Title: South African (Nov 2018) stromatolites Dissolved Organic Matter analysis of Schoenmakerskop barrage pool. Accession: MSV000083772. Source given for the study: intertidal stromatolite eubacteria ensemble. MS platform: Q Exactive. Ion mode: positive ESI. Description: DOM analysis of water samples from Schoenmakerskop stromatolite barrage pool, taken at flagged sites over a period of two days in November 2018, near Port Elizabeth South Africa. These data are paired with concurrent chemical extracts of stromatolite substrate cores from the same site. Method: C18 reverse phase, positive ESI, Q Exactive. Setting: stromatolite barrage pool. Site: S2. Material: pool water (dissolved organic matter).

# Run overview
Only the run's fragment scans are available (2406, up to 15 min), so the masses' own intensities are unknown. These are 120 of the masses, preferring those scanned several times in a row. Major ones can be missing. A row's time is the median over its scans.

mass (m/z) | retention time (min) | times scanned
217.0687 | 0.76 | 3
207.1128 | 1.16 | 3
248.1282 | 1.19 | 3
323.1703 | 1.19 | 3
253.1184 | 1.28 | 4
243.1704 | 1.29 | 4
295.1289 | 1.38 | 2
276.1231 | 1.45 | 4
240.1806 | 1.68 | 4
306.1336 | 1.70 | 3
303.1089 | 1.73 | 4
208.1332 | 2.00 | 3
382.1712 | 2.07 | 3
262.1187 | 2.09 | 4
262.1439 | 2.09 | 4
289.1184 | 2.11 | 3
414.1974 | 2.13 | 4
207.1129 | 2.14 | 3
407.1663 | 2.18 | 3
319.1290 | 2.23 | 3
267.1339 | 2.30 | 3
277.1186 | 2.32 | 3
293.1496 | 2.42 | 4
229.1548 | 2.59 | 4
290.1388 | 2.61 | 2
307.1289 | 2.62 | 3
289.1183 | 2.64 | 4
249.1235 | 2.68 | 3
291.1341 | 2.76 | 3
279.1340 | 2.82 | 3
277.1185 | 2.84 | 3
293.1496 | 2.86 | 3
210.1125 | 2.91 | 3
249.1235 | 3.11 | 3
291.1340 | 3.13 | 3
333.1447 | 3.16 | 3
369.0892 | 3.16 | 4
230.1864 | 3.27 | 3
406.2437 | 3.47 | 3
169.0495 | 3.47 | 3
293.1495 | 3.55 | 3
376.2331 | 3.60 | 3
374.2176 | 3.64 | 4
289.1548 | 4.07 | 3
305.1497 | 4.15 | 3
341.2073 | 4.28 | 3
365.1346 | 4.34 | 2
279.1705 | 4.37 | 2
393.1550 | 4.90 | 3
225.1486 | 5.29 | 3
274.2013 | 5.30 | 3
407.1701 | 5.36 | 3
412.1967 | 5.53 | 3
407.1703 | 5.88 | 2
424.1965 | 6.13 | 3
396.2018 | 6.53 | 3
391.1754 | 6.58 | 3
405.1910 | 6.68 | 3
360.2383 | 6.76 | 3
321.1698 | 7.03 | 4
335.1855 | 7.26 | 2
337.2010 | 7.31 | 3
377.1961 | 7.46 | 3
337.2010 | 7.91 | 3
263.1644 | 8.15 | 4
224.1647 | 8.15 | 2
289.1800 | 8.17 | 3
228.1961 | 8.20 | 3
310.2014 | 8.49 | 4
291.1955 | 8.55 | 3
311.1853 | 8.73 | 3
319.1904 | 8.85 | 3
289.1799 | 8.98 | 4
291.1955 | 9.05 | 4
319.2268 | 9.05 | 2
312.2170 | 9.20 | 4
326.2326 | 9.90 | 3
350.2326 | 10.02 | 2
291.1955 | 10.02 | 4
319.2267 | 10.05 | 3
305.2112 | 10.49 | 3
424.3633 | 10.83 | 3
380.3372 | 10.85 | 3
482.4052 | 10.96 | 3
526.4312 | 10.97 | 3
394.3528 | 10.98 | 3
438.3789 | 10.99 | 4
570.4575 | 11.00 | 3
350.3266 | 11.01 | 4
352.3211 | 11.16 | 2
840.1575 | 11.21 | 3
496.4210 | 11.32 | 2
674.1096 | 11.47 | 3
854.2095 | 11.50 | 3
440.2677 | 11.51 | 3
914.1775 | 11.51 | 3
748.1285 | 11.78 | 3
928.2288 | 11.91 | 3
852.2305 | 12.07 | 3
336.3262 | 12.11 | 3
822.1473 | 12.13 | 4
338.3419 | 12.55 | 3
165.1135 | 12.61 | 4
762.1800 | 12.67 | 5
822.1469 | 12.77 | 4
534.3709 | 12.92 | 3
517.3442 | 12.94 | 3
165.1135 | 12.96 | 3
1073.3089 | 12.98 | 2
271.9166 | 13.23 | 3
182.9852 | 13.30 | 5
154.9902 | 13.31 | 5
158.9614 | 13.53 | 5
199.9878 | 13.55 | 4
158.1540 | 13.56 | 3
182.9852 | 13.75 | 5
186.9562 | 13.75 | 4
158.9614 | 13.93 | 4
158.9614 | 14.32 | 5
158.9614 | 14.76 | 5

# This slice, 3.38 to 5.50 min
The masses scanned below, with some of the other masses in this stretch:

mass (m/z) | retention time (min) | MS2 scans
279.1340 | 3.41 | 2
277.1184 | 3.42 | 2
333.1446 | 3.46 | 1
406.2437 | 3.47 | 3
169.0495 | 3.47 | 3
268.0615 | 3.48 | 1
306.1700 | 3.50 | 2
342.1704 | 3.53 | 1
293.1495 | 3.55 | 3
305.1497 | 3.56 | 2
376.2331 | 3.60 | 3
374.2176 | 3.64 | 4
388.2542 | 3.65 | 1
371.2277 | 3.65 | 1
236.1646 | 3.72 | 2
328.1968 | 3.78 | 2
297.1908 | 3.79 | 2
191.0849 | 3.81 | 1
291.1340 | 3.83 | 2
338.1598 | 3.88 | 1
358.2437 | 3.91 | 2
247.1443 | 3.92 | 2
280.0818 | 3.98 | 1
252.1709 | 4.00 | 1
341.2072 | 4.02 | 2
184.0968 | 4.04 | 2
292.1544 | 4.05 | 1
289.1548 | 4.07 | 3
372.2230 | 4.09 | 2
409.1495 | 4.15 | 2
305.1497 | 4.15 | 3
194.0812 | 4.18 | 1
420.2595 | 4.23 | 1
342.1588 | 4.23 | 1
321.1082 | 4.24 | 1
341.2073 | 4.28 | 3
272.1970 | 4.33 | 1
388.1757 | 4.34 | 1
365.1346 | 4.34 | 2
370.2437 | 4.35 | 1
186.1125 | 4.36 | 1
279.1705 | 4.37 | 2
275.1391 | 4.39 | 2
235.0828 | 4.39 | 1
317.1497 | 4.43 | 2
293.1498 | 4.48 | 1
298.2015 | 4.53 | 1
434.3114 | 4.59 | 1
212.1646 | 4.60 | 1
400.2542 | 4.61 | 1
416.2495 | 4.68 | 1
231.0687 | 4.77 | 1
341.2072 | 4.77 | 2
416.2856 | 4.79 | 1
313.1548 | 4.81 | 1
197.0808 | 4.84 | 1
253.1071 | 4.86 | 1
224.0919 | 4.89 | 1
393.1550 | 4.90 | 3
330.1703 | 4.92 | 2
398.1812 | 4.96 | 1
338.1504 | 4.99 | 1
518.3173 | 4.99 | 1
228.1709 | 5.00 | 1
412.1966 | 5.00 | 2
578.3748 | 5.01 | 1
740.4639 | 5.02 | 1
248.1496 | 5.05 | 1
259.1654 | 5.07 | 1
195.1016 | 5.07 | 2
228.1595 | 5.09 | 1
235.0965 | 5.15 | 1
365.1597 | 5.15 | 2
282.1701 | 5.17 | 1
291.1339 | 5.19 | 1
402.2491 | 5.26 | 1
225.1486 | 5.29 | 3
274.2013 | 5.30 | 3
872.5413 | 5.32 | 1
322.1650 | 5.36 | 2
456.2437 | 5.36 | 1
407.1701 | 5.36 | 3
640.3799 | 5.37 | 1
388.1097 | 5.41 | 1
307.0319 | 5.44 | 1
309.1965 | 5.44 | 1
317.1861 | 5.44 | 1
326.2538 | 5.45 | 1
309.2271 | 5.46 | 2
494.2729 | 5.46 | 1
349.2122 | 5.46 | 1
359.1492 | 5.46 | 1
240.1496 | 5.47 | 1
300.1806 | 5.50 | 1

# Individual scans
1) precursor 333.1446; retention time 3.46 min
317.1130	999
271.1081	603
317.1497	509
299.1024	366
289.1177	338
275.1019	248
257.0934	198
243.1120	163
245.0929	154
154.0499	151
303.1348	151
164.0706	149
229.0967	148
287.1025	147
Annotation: Ion formula C17H21N2O5+; adduct and structure open. This scan alone may not settle the call.
Fragment ions: m/z 154.0499 C7H8NO3+ | m/z 164.0706 C9H10NO2+ | m/z 229.0967 C13H13N2O2+ | m/z 243.1120 C14H15N2O2+ | m/z 245.0929 C13H13N2O3+ | m/z 271.1081 C15H15N2O3+ | m/z 275.1019 C14H15N2O4+ | m/z 287.1025 C15H15N2O4+ | m/z 289.1177 C15H17N2O4+ | m/z 299.1024 C16H15N2O4+ | m/z 317.1130 C16H17N2O5+

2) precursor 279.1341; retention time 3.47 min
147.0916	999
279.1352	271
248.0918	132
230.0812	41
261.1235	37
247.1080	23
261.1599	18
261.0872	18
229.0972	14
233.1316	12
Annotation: [M+H]+ of C14H18N2O4, probably alpha-ribazole, Cc1cc2ncn(C3OC(CO)C(O)C3O)c2cc1C. Likely class: Nucleoside and nucleotide analogues.
Fragment ions: m/z 147.0916 C9H11N2+ (*n1cnc2cc(C)c(C)cc21) | m/z 230.0812 C13H12NO3+ | m/z 248.0918 C13H14NO4+ | m/z 279.1352 precursor
Chance of each structure for C14H18N2O4 [M+H]+: alpha-ribazole, Cc1cc2ncn(C3OC(CO)C(O)C3O)c2cc1C, p=0.80 | not listed, p=0.20

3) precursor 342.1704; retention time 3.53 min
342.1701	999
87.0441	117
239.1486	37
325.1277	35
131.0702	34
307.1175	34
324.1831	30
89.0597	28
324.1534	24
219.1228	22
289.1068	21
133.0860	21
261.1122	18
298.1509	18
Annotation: Best ion formula, uncertain: C20H24NO4+.

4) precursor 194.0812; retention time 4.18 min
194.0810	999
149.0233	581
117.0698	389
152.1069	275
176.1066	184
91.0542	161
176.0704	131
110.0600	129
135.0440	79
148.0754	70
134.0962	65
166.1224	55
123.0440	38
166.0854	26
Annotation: Ion C10H12NO3+, likely [M+H]+ of C10H11NO3; structure open.
Fragment ions: m/z 91.0542 C7H7+ | m/z 110.0600 C6H8NO+ | m/z 117.0698 C9H9+ | m/z 123.0440 C7H7O2+ | m/z 135.0440 C8H7O2+ | m/z 148.0754 C9H10NO+ | m/z 149.0233 C8H5O3+ | m/z 166.0854 C9H12NO2+ | m/z 176.0704 C10H10NO2+ | m/z 194.0810 precursor

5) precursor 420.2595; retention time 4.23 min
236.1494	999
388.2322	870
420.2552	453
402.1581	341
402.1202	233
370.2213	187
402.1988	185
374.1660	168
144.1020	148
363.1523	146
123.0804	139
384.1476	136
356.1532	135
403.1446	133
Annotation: Precursor loses CH4O to 388.2322. By mass alone: 144.1020 C7H14NO2+, 123.0804 C8H11O+. No formula scored well. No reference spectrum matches.

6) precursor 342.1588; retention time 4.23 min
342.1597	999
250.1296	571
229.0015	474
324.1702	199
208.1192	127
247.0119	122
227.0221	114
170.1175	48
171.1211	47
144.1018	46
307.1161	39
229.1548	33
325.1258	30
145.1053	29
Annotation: By mass alone: 170.1175 C9H16NO2+, 144.1018 C7H14NO2+. No formula scored well. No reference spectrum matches.

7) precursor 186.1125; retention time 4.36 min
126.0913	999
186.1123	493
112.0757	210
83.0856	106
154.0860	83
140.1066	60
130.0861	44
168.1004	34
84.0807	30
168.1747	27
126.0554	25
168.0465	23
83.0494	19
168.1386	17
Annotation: Ion formula C9H16NO3+; adduct and structure open.
Fragment ions: m/z 83.0856 C6H11+ | m/z 112.0757 C6H10NO+ | m/z 126.0913 C7H12NO+ | m/z 130.0861 C6H12NO2+ | m/z 140.1066 C8H14NO+ | m/z 154.0860 C8H12NO2+ | m/z 186.1123 precursor

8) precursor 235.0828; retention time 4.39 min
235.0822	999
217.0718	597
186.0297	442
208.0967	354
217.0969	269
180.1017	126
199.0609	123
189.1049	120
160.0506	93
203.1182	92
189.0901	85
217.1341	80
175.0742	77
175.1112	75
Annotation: Tentatively CCC(=O)c1cnc2[nH]c(=O)n(C)c(=O)c2n1 or a related isomer (C10H10N4O3, [M+H]+).
Fragment ions: m/z 160.0506 C8H6N3O+ | m/z 175.0742 C9H9N3O+• | m/z 199.0609 C10H7N4O+ | m/z 217.0718 C10H9N4O2+ | m/z 235.0822 precursor
Chance of each structure for C10H10N4O3 [M+H]+: CCC(=O)c1cnc2[nH]c(=O)n(C)c(=O)c2n1, p=0.26 | not listed, p=0.74

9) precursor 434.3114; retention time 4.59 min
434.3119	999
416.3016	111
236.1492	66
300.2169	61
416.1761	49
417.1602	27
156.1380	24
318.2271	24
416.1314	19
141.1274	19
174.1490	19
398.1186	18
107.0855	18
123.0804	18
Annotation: Ion C22H44NO7+, likely [M+H]+ of C22H43NO7; structure open.
Fragment ions: m/z 107.0855 C8H11+ | m/z 123.0804 C8H11O+ | m/z 141.1274 C9H17O+ | m/z 156.1380 C9H18NO+ | m/z 174.1490 C9H20NO2+ | m/z 236.1492 C10H22NO5+ | m/z 300.2169 C16H30NO4+ | m/z 318.2271 C16H32NO5+ | m/z 416.3016 C22H42NO6+ | m/z 434.3119 precursor
Chance of each structure for C22H43NO7 [M+H]+: CCC1OC(=O)C(C)C(O)C(C)C(O)C(C)(O)CC(C)CN(C)C(C)C(O)C1(C)O, p=0.19 | CCC1OC(=O)C(C)C(O)C(C)C(O)C(C)(O)CC(C)CNC(C)C(OC)C1(C)O, p=0.04 | not listed, p=0.77

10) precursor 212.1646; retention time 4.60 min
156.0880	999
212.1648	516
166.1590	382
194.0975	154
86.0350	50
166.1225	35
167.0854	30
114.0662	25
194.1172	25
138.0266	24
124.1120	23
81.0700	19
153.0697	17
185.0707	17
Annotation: Ion C12H22NO2+, likely [M+H]+ of C12H21NO2; structure open.

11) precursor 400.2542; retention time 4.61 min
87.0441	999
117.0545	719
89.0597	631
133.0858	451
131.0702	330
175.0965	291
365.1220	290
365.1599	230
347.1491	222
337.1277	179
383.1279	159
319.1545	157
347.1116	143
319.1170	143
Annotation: Ion C17H38NO9+, likely [M+NH4]+ of C17H34O9; structure open.
Fragment ions: m/z 87.0441 C4H7O2+ | m/z 89.0597 C4H9O2+ | m/z 117.0545 C5H9O3+ | m/z 131.0702 C6H11O3+ | m/z 133.0858 C6H13O3+ | m/z 175.0965 C8H15O4+

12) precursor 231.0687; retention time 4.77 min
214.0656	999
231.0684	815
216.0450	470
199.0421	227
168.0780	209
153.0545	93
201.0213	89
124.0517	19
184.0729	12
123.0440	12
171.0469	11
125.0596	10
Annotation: Ion C10H15O4S+, likely [M+H]+ of C10H14O4S; structure open. Likely class: Benzene and substituted derivatives.
Fragment ions: m/z 153.0545 C8H9O3+ | m/z 168.0780 C9H12O3+• | m/z 199.0421 C9H11O3S+ | m/z 201.0213 C8H9O4S+ | m/z 214.0656 C10H14O3S+• | m/z 216.0450 C9H12O4S+• | m/z 231.0684 precursor
Chance of each structure for C10H14O4S [M+H]+: 1,2,3-trimethoxy-5-methylsulfinylbenzene, COc1cc(S(C)=O)cc(OC)c1OC, p=0.14 | COc1cc(OC)c([S+](C)[O-])cc1OC (in silico), p=0.09 | COc1cc([S+](C)[O-])c(C)c(O)c1OC (in silico), p=0.03 | not listed, p=0.74

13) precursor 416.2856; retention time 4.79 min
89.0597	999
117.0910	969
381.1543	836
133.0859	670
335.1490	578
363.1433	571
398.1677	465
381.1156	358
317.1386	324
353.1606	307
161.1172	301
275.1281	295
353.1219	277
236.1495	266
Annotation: Ion formula C18H42NO9+; adduct and structure open.

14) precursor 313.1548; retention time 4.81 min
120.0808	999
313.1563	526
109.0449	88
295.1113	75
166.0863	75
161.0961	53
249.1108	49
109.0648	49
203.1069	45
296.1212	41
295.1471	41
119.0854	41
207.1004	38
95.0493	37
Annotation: Ion C18H21N2O3+, likely [M+H]+ of C18H20N2O3; structure open.
Fragment ions: m/z 109.0648 C7H9O+ | m/z 119.0854 C9H11+ | m/z 120.0808 C8H10N+ | m/z 161.0961 C11H13O+ | m/z 166.0863 C9H12NO2+ | m/z 203.1069 C13H15O2+ | m/z 313.1563 precursor

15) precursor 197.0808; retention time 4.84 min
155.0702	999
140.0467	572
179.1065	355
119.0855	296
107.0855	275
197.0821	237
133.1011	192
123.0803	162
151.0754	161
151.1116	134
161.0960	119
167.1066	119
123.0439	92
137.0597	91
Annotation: Ion C10H13O4+, likely [M+H]+ of C10H12O4; structure open.
Fragment ions: m/z 107.0855 C8H11+ | m/z 119.0855 C9H11+ | m/z 123.0439 C7H7O2+ | m/z 123.0803 C8H11O+ | m/z 137.0597 C8H9O2+ | m/z 140.0467 C7H8O3+• | m/z 151.0754 C9H11O2+ | m/z 155.0702 C8H11O3+ | m/z 197.0821 precursor
Chance of each structure for C10H12O4 [M+H]+: 3',5'-Dimethoxy-4'-hydroxyacetophenone, COc1cc(C(C)=O)cc(OC)c1O, p=0.15 | 1-(3-hydroxy-4,5-dimethoxyphenyl)ethanone, COc1cc(C(C)=O)cc(O)c1OC, p=0.04 | not listed, p=0.81

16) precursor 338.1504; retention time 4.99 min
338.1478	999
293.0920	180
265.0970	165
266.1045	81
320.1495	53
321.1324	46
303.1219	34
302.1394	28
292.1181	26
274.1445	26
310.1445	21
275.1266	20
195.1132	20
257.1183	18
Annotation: [M+H]+ of C19H19N3O3; probably Zolpidem carboxylic acid, Cc1ccc2nc(-c3ccc(C(=O)O)cc3)c(CC(=O)N(C)C)n2c1 or a near isomer.
Fragment ions: m/z 195.1132 C10H15N2O2+ | m/z 265.0970 C16H13N2O2+ | m/z 266.1045 C16H14N2O2+• | m/z 275.1266 C14H17N3O3+• | m/z 293.0920 C17H13N2O3+ | m/z 338.1478 precursor
Chance of each structure for C19H19N3O3 [M+H]+: Zolpidem carboxylic acid, Cc1ccc2nc(-c3ccc(C(=O)O)cc3)c(CC(=O)N(C)C)n2c1, p=0.20 | Cc1ccc(-c2nc3ccc(C(=O)O)cn3c2CC(=O)N(C)C)cc1, p=0.08 | not listed, p=0.72

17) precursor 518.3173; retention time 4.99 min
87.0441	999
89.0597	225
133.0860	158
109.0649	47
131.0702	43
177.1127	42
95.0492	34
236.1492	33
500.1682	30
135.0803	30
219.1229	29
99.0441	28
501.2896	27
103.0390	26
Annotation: Ion C22H48NO12+, likely [M+NH4]+ of C22H44O12; structure open.
Fragment ions: m/z 87.0441 C4H7O2+ | m/z 89.0597 C4H9O2+ | m/z 109.0649 C7H9O+ | m/z 131.0702 C6H11O3+ | m/z 133.0860 C6H13O3+ | m/z 177.1127 C8H17O4+
Chance of each structure for C22H44O12 [M+NH4]+: CC(=O)OCCOCCOCCOCCOCCOCCOCCOCCOCCOCCO (in silico), p=0.21 | COC(=O)CCOCCOCCOCCOCCOCCOCCOCCOCCOCCO, p=0.03 | not listed, p=0.76

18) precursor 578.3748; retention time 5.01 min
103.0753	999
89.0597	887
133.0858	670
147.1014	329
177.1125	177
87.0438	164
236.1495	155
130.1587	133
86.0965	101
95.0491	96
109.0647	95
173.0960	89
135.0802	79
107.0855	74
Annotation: Ion C25H56NO13+, likely [M+NH4]+ of C25H52O13; structure open. Likely class: Organooxygen compounds.
Fragment ions: m/z 87.0438 C4H7O2+ | m/z 89.0597 C4H9O2+ | m/z 95.0491 C6H7O+ | m/z 103.0753 C5H11O2+ | m/z 107.0855 C8H11+ | m/z 109.0647 C7H9O+ | m/z 133.0858 C6H13O3+ | m/z 135.0802 C9H11O+ | m/z 147.1014 C7H15O3+ | m/z 173.0960 C12H13O+ | m/z 177.1125 C8H17O4+ | m/z 236.1495 C10H22NO5+

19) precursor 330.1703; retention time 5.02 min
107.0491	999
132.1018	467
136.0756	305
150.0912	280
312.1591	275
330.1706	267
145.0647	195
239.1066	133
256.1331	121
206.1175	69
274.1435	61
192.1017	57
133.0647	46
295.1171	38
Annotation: Ion C19H24NO4+, likely [M+H]+ of C19H23NO4; structure open. Likely class: Benzene and substituted derivatives.
Fragment ions: m/z 107.0491 C7H7O+ | m/z 132.1018 C6H14NO2+ | m/z 133.0647 C9H9O+ | m/z 136.0756 C8H10NO+ | m/z 145.0647 C10H9O+ | m/z 150.0912 C9H12NO+ | m/z 192.1017 C11H14NO2+ | m/z 206.1175 C12H16NO2+ | m/z 239.1066 C16H15O2+ | m/z 256.1331 C16H18NO2+ | m/z 274.1435 C16H20NO3+ | m/z 312.1591 C19H22NO3+ | m/z 330.1706 precursor
Chance of each structure for C19H23NO4 [M+H]+: CCC(=O)NC(Cc1ccc(O)cc1)C(O)Cc1ccc(O)cc1 (in silico), p=0.10 | not listed, p=0.90

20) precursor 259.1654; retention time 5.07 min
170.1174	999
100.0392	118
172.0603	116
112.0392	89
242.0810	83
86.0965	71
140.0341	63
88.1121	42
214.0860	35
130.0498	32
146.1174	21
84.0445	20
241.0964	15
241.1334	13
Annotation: Ion C12H23N2O4+, likely [M+H]+ of C12H22N2O4; structure open.
Fragment ions: m/z 86.0965 C5H12N+ | m/z 88.1121 C5H14N+ | m/z 100.0392 C4H6NO2+ | m/z 112.0392 C5H6NO2+ | m/z 140.0341 C6H6NO3+ | m/z 170.1174 C9H16NO2+ | m/z 172.0603 C7H10NO4+
Chance of each structure for C12H22N2O4 [M+H]+: CC(C)CCNC(=O)CCC(=O)NC(C)C(=O)O, p=0.23 | 2-[[4-oxo-4-(pentylamino)butanoyl]amino]propanoic acid, CCCCCNC(=O)CCC(=O)NC(C)C(=O)O, p=0.18 | not listed, p=0.59

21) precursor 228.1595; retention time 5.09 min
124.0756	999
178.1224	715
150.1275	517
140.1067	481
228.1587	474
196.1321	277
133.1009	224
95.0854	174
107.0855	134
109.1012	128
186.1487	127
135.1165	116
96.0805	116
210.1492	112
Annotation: Ion formula C12H22NO3+; adduct and structure open.
Fragment ions: m/z 95.0854 C7H11+ | m/z 96.0805 C6H10N+ | m/z 107.0855 C8H11+ | m/z 109.1012 C8H13+ | m/z 124.0756 C7H10NO+ | m/z 133.1009 C10H13+ | m/z 135.1165 C10H15+ | m/z 140.1067 C8H14NO+ | m/z 150.1275 C10H16N+ | m/z 178.1224 C11H16NO+ | m/z 186.1487 C10H20NO2+ | m/z 210.1492 C12H20NO2+ | m/z 228.1587 precursor

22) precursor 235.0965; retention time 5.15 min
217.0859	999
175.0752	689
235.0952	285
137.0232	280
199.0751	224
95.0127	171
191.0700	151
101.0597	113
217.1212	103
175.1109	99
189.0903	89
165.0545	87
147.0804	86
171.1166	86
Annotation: Ion formula C13H15O4+; adduct and structure open.
Fragment ions: m/z 95.0127 C5H3O2+ | m/z 101.0597 C5H9O2+ | m/z 137.0232 C7H5O3+ | m/z 147.0804 C10H11O+ | m/z 165.0545 C9H9O3+ | m/z 175.0752 C11H11O2+ | m/z 189.0903 C12H13O2+ | m/z 191.0700 C11H11O3+ | m/z 199.0751 C13H11O2+ | m/z 217.0859 C13H13O3+ | m/z 235.0952 precursor

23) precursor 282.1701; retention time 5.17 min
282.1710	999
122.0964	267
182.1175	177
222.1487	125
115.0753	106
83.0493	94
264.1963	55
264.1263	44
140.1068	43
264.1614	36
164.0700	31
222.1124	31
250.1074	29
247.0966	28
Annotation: Ion C15H24NO4+, likely [M+H]+ of C15H23NO4; structure open.
Fragment ions: m/z 83.0493 C5H7O+ | m/z 115.0753 C6H11O2+ | m/z 122.0964 C8H12N+ | m/z 140.1068 C8H14NO+ | m/z 164.0700 C9H10NO2+ | m/z 182.1175 C10H16NO2+ | m/z 222.1124 C12H16NO3+ | m/z 222.1487 C13H20NO2+ | m/z 282.1710 precursor

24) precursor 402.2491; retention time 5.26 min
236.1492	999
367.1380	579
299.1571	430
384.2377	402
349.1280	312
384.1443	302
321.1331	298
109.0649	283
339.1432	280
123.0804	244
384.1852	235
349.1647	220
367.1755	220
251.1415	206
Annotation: Precursor loses H2O to 384.2377. By mass alone: 123.0804 C8H11O+, 109.0649 C7H9O+. No formula scored well. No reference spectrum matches.

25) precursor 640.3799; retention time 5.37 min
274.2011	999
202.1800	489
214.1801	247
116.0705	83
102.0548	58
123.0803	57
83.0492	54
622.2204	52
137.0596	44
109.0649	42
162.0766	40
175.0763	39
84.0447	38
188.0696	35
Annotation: By mass alone: 123.0803 C8H11O+, 116.0705 C5H10NO2+, 102.0548 C4H8NO2+, 83.0492 C5H7O+. Tentative formulas, best first: C32H54N3O10+, score 0.42. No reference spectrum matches.

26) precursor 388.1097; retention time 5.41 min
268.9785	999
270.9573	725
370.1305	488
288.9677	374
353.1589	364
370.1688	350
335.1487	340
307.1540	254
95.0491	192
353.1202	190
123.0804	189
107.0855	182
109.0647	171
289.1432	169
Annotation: By mass alone: 123.0804 C8H11O+, 109.0647 C7H9O+, 107.0855 C8H11+, 95.0491 C6H7O+. No formula scored well. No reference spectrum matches.

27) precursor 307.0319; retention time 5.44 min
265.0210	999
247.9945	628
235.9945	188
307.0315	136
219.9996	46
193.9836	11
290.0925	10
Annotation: Best ion formula, uncertain: C12H11N4O2S2+.
Fragment ions: m/z 219.9996 C9H6N3S2+ | m/z 235.9945 C9H6N3OS2+ | m/z 247.9945 C10H6N3OS2+ | m/z 265.0210 C10H9N4OS2+ | m/z 307.0315 precursor

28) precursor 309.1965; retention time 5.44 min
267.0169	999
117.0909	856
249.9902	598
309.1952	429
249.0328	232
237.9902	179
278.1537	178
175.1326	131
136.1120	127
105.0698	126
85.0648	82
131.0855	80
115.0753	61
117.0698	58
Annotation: Precursor loses CH5N to 278.1537. By mass alone: 136.1120 C9H14N+, 131.0855 C10H11+, 117.0698 C9H9+, 105.0698 C8H9+, 85.0648 C5H9O+. No formula scored well. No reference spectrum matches.

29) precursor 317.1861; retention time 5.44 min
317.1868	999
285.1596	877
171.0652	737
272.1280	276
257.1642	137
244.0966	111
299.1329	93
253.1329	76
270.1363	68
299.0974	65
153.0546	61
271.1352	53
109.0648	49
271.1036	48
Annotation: Amquinate, CCCc1cc2c(O)c(C(=O)OC)cnc2cc1N(CC)CC; C18H24N2O3, [M+H]+. No standard was run.
Fragment ions: m/z 109.0648 C7H9O+ | m/z 153.0546 C8H9O3+ | m/z 244.0966 C14H14NO3+ (*c1cc2ncc(C(=O)OC)c(O)c2cc1CCC) | m/z 253.1329 C16H17N2O+ | m/z 257.1642 C16H21N2O+ (*c1cnc2cc(N(CC)CC)c(CCC)cc2c1O) | m/z 272.1280 C16H18NO3+ | m/z 285.1596 C17H21N2O2+ | m/z 317.1868 precursor
Chance of each structure for C18H24N2O3 [M+H]+: Amquinate, CCCc1cc2c(O)c(C(=O)OC)cnc2cc1N(CC)CC, p=1.00 | not listed, p=0.00

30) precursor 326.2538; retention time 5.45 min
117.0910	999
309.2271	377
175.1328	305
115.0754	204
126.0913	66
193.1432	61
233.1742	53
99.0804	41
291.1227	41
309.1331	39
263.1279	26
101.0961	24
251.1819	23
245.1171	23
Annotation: Tentatively PPG (5), CC(O)COC(C)COC(C)COC(C)COC(C)CO or a related isomer (C15H32O6, [M+NH4]+). Likely class: Organooxygen compounds.
Fragment ions: m/z 99.0804 C6H11O+ | m/z 115.0754 C6H11O2+ | m/z 117.0910 C6H13O2+ | m/z 175.1328 C9H19O3+ | m/z 193.1432 C9H21O4+ | m/z 233.1742 C12H25O4+ | m/z 309.2271 C15H33O6+
Chance of each structure for C15H32O6 [M+NH4]+: PPG (5), CC(O)COC(C)COC(C)COC(C)COC(C)CO, p=0.33 | OCCCOCCCOCCCOCCCOCCCO, p=0.22 | CC(O)COCC(C)OCC(C)OCC(C)OCC(C)O (in silico), p=0.06 | CC(O)COC(C)COCC(C)OCC(C)OCC(C)O, p=0.04 | CC(O)COCC(C)OC(C)COCC(C)OC(C)CO, p=0.03 | not listed, p=0.32

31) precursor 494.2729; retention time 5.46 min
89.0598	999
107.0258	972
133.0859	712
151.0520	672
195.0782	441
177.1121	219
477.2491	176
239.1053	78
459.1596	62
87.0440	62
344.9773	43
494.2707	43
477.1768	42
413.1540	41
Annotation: [M+NH4]+ of C20H41ClO10; best candidate, uncertain: OCCOCCOCCOCCOCCOCCOCCOCCOCCOCCCl. Likely class: Organooxygen compounds.
Fragment ions: m/z 87.0440 C4H7O2+ | m/z 89.0598 C4H9O2+ | m/z 107.0258 C4H8ClO+ | m/z 133.0859 C6H13O3+ | m/z 151.0520 C6H12ClO2+ | m/z 177.1121 C8H17O4+ | m/z 195.0782 C8H16ClO3+ | m/z 239.1053 C10H20ClO4+ | m/z 494.2707 precursor
Chance of each structure for C20H41ClO10 [M+NH4]+: OCCOCCOCCOCCOCCOCCOCCOCCOCCOCCCl, p=0.66 | not listed, p=0.34

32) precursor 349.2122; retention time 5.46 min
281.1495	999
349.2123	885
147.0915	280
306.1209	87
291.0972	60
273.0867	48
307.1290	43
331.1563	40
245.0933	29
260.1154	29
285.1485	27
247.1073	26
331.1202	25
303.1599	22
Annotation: Ion formula C19H29N2O4+; adduct and structure open. This scan alone may not settle the call.
Fragment ions: m/z 147.0915 C9H11N2+ | m/z 281.1495 C14H21N2O4+ | m/z 349.2123 precursor

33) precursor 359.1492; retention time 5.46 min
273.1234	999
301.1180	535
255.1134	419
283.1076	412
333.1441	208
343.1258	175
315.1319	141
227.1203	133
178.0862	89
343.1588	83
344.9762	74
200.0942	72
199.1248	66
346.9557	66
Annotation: Likely metal adduct ion.

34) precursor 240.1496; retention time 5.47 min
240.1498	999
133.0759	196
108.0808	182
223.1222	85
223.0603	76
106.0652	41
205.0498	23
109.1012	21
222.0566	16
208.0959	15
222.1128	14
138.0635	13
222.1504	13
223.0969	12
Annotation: [M+H]+ of C15H17N3; probably Ditolylguanidine, Cc1ccccc1N=C(N)Nc1ccccc1C or a near isomer.
Fragment ions: m/z 106.0652 C7H8N+ | m/z 108.0808 C7H10N+ | m/z 109.1012 C8H13+ | m/z 133.0759 C8H9N2+ | m/z 223.1222 C15H15N2+ | m/z 240.1498 precursor
Chance of each structure for C15H17N3 [M+H]+: Ditolylguanidine, Cc1ccccc1N=C(N)Nc1ccccc1C, p=0.30 | not listed, p=0.70

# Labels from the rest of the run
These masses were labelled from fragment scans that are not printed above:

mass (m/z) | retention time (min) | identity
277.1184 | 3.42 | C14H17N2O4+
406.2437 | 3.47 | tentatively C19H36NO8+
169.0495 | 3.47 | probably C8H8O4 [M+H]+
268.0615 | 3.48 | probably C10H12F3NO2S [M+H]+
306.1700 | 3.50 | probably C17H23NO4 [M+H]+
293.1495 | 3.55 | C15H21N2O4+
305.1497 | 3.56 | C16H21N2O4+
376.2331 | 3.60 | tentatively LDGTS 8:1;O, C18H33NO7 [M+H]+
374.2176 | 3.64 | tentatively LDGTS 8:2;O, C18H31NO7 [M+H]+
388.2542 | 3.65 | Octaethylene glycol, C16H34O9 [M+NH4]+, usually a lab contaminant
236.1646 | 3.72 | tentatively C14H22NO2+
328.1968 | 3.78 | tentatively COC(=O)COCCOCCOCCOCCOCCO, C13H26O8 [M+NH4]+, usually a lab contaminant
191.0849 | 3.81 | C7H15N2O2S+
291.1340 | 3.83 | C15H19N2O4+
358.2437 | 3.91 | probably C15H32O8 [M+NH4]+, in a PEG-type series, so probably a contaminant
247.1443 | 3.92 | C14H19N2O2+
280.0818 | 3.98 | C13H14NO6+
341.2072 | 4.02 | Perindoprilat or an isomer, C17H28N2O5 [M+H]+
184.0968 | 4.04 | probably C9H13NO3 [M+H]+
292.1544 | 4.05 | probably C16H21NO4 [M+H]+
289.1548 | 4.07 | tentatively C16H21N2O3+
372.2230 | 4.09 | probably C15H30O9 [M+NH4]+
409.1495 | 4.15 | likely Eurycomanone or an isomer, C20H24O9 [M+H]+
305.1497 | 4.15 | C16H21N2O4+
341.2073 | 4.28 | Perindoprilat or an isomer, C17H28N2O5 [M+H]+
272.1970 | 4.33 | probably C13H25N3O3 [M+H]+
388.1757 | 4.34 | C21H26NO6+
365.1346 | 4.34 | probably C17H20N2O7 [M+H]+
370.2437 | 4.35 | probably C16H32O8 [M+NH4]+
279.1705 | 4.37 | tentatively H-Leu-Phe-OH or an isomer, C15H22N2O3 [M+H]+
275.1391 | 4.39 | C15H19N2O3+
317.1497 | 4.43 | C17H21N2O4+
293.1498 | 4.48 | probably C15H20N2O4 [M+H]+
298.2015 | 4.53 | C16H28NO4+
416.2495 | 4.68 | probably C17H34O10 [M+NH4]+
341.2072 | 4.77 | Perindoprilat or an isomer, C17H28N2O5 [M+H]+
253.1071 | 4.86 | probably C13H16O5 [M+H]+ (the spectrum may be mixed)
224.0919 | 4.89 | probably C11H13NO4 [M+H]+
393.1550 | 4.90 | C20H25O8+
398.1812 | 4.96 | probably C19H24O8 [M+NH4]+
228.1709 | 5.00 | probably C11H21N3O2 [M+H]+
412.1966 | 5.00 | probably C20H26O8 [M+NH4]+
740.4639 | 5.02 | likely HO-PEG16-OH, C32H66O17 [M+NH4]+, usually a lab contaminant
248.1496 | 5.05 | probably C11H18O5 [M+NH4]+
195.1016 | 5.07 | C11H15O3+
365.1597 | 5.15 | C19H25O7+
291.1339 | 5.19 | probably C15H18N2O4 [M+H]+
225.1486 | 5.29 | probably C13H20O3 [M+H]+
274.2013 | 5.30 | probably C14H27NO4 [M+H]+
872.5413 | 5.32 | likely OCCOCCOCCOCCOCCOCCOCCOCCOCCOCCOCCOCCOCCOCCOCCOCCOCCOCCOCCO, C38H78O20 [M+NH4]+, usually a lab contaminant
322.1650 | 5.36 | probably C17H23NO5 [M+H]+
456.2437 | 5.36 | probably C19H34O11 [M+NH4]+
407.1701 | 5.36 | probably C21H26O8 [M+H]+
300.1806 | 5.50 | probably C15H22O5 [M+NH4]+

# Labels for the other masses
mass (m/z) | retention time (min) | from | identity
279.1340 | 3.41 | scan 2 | likely alpha-ribazole, C14H18N2O4 [M+H]+
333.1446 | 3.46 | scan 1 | probably C17H21N2O5+
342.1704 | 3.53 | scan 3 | tentatively C20H24NO4+
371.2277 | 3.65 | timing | probably [M+H]+ of the molecule that gives 388.2542 (Octaethylene glycol), usually a lab contaminant
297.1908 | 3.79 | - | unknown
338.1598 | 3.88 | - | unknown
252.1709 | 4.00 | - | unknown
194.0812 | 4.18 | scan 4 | probably C10H11NO3 [M+H]+
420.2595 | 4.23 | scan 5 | unknown
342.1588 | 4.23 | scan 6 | unknown
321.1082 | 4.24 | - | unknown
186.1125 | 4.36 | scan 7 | C9H16NO3+
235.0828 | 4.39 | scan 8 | tentatively CCC(=O)c1cnc2[nH]c(=O)n(C)c(=O)c2n1 or an isomer, C10H10N4O3 [M+H]+
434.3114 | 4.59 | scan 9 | probably C22H43NO7 [M+H]+
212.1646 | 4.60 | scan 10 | probably C12H21NO2 [M+H]+
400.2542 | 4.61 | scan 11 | probably C17H34O9 [M+NH4]+
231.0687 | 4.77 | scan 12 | probably C10H14O4S [M+H]+
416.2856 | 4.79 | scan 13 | probably C18H42NO9+
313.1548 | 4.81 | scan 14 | probably C18H20N2O3 [M+H]+
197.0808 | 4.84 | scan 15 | probably C10H12O4 [M+H]+
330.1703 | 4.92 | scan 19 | probably C19H23NO4 [M+H]+
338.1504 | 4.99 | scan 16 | likely Zolpidem carboxylic acid or an isomer, C19H19N3O3 [M+H]+
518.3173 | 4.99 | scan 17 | probably C22H44O12 [M+NH4]+
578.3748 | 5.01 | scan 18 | probably C25H52O13 [M+NH4]+
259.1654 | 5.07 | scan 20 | probably C12H22N2O4 [M+H]+
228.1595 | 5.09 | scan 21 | C12H22NO3+
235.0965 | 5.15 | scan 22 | C13H15O4+
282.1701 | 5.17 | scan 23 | probably C15H23NO4 [M+H]+
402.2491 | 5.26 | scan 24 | unknown
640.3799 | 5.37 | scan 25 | unknown
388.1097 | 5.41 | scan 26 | unknown
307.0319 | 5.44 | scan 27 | tentatively C12H11N4O2S2+
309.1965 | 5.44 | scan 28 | unknown
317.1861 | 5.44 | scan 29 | Amquinate, C18H24N2O3 [M+H]+
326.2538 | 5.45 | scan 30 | tentatively PPG (5) or an isomer, C15H32O6 [M+NH4]+, usually a lab contaminant
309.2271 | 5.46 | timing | probably [M+H]+ of the molecule that gives 326.2538 (tentatively PPG (5) or an isomer), usually a lab contaminant
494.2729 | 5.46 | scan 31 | tentatively OCCOCCOCCOCCOCCOCCOCCOCCOCCOCCCl, C20H41ClO10 [M+NH4]+, usually a lab contaminant
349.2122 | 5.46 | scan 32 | probably C19H29N2O4+
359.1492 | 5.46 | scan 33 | probably a metal adduct ion
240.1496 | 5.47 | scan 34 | likely Ditolylguanidine or an isomer, C15H17N3 [M+H]+, usually a lab contaminant

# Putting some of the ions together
- At 3.65 min, 2 masses probably come from one molecule, Octaethylene glycol (C16H34O9), usually a lab contaminant: 388.2542 [M+NH4]+ and 371.2277 [M+H]+.
- At 5.45 min, 2 masses probably come from one molecule, tentatively PPG (5) or an isomer (C15H32O6), usually a lab contaminant: 326.2538 [M+NH4]+ and 309.2271 [M+H]+.